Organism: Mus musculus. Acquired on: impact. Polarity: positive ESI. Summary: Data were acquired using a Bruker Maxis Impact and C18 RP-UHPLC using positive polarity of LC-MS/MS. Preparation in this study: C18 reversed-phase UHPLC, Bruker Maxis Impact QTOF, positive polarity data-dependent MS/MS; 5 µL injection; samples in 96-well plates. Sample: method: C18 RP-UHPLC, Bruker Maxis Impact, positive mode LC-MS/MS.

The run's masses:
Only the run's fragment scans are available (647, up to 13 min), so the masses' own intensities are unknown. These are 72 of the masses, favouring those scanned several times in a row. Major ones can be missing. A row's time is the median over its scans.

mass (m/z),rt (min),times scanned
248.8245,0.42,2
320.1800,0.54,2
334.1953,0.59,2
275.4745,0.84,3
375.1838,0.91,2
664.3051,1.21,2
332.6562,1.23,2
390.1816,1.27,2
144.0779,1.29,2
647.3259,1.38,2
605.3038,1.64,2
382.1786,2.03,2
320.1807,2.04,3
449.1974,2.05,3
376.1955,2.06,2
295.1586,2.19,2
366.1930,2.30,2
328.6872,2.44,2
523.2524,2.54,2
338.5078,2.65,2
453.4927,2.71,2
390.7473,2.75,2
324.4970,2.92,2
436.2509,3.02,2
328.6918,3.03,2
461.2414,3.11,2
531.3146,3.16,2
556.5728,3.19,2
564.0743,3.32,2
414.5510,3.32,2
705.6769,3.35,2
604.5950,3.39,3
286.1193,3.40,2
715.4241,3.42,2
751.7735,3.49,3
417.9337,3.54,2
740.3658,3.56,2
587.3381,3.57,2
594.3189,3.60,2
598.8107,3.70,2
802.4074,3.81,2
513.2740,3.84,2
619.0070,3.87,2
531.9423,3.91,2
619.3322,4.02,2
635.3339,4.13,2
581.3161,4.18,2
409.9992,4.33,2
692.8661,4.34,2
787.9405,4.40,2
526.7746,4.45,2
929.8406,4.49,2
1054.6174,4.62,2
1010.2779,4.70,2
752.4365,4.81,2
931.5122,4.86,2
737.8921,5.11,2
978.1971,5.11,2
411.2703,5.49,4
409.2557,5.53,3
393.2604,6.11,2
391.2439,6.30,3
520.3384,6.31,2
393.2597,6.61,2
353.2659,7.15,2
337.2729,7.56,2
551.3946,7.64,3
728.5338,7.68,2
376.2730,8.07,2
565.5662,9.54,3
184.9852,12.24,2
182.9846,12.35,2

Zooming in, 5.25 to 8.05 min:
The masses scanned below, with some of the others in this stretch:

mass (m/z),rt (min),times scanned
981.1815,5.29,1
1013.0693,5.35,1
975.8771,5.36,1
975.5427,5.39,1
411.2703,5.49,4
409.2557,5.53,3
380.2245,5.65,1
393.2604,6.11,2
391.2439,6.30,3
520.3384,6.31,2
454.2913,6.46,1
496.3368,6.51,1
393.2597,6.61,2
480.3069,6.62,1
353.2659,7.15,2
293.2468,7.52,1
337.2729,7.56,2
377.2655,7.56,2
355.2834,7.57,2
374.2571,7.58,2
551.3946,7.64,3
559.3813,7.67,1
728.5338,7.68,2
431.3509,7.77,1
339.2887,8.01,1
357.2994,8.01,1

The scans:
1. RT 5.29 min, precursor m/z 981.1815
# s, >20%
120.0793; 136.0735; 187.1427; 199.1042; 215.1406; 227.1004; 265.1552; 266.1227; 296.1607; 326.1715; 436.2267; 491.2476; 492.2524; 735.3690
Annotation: Unknown.

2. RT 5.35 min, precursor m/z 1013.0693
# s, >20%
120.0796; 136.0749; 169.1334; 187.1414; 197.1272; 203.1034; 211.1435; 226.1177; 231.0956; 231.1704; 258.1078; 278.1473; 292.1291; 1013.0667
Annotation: Small ions: 169.1334 C9H17N2O+.

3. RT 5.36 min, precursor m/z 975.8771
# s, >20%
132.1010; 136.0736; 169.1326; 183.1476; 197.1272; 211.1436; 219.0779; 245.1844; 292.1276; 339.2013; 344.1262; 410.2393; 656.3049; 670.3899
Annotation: Not annotated.

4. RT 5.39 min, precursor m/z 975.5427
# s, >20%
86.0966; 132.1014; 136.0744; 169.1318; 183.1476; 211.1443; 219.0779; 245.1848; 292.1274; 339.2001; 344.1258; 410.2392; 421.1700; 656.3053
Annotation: Small ions: 132.1014 C6H14NO2+, 86.0966 C5H12N+.

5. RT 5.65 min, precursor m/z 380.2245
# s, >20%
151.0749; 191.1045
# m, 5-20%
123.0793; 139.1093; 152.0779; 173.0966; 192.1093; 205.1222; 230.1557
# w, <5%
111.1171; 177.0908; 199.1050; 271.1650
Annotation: The ion is C21H34NO3S+.
Peak assignments:
  m/z 123.0793 C8H11O+
  m/z 151.0749 C9H11O2+
  m/z 177.0908 C11H13O2+
  m/z 191.1045 C12H15O2+
  m/z 205.1222 C13H17O2+
  m/z 230.1557 C12H24NOS+

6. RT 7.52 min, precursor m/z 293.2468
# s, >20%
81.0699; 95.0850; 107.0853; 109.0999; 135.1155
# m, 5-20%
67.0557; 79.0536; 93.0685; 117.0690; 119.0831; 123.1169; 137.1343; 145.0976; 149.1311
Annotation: Tentatively the lipid FA 18:3 methyl ester (C19H32O2, [M+H]+).
Peak assignments:
  m/z 79.0536 C6H7+
  m/z 81.0699 C6H9+
  m/z 93.0685 C7H9+
  m/z 95.0850 C7H11+
  m/z 107.0853 C8H11+
  m/z 109.0999 C8H13+
  m/z 117.0690 C9H9+
  m/z 123.1169 C9H15+
  m/z 135.1155 C10H15+
  m/z 149.1311 C11H17+

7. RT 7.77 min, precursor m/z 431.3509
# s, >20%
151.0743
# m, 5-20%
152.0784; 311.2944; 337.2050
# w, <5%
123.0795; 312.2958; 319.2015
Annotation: The ion is C28H47O3+.
Possible structures for C28H46O3 [M+H]+ (probability):
  Cc1c(O)cc2c(c1C)OC(C)(CCCC(C)CCCC(C)CCCC(C)C)CC2=O (0.07)
  CC(=CCC1=C(O)C(C)=C(C)C(=O)C1=O)CCCC(C)CCCC(C)CCCC(C)C (0.05)
  Cc1c(O)cc2c(c1C)OC(C)(CCCC(C)CCCC(C)CCC1OC1(C)C)CC2 (in silico) (0.03)
  Cc1c(O)cc2c(c1C)OC(C)(CCCC(C)CCCC(C)CCCC(C)C=O)CC2 (in silico) (0.03)
  none of these (0.82)
Peak assignments:
  m/z 151.0743 C9H11O2+
  m/z 311.2944 C20H39O2+

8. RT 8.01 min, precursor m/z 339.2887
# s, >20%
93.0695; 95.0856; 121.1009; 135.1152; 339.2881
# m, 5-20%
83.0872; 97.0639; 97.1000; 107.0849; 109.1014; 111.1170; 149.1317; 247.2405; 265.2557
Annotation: The ion is C21H39O3+. Class: Glycerolipids.
Peak assignments:
  m/z 93.0695 C7H9+
  m/z 95.0856 C7H11+
  m/z 97.0639 C6H9O+
  m/z 97.1000 C7H13+
  m/z 107.0849 C8H11+
  m/z 109.1014 C8H13+
  m/z 111.1170 C8H15+
  m/z 121.1009 C9H13+
  m/z 135.1152 C10H15+
  m/z 149.1317 C11H17+
  m/z 247.2405 C18H31+
  m/z 339.2881 precursor

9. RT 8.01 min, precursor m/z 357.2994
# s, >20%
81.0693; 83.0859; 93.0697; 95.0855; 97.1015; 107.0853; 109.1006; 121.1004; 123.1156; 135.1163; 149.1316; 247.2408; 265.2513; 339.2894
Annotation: Lipid MG 18:1 (C21H40O4, [M+H]+), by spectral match.
Peak assignments:
  m/z 81.0693 C6H9+
  m/z 83.0859 C6H11+
  m/z 93.0697 C7H9+
  m/z 95.0855 C7H11+
  m/z 97.1015 C7H13+
  m/z 107.0853 C8H11+
  m/z 109.1006 C8H13+
  m/z 121.1004 C9H13+
  m/z 123.1156 C9H15+
  m/z 135.1163 C10H15+
  m/z 149.1316 C11H17+
  m/z 247.2408 C18H31+
  m/z 265.2513 C18H33O+
  m/z 339.2894 C21H39O3+

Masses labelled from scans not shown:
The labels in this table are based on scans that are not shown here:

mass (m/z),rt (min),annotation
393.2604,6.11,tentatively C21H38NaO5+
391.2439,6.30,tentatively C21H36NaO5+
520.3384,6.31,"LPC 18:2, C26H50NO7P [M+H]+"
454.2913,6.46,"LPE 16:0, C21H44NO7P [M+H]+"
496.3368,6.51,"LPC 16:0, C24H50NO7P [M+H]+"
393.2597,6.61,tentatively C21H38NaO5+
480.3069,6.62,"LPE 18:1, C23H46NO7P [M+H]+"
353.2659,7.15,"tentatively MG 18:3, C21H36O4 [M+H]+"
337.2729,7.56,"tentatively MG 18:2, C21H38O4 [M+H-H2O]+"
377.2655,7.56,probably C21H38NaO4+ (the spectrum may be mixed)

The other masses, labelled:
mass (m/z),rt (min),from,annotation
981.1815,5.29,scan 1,unassigned
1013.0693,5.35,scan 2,unassigned
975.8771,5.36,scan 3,unassigned
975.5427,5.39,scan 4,unassigned
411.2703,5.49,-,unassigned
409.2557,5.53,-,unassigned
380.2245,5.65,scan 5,C21H34NO3S+
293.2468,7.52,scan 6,"tentatively FA 18:3 methyl ester, C19H32O2 [M+H]+"
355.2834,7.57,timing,probably [M+H]+ of the molecule that gives 337.2729 (tentatively MG 18:2)
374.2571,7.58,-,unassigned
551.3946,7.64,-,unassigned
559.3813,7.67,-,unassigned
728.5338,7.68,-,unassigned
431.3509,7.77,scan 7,C28H47O3+
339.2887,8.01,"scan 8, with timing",probably [M+H-H2O]+ of the molecule that gives 357.2994 (putatively MG 18:1)
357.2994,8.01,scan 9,"putatively MG 18:1, C21H40O4 [M+H]+"

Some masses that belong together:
- At 7.56 min, 2 masses probably come from one molecule, tentatively MG 18:2 (C21H38O4): 337.2729 [M+H-H2O]+ and 355.2834 [M+H]+.
- At 8.01 min, 2 masses probably come from one molecule, putatively MG 18:1 (C21H40O4): 357.2994 [M+H]+ and 339.2887 [M+H-H2O]+.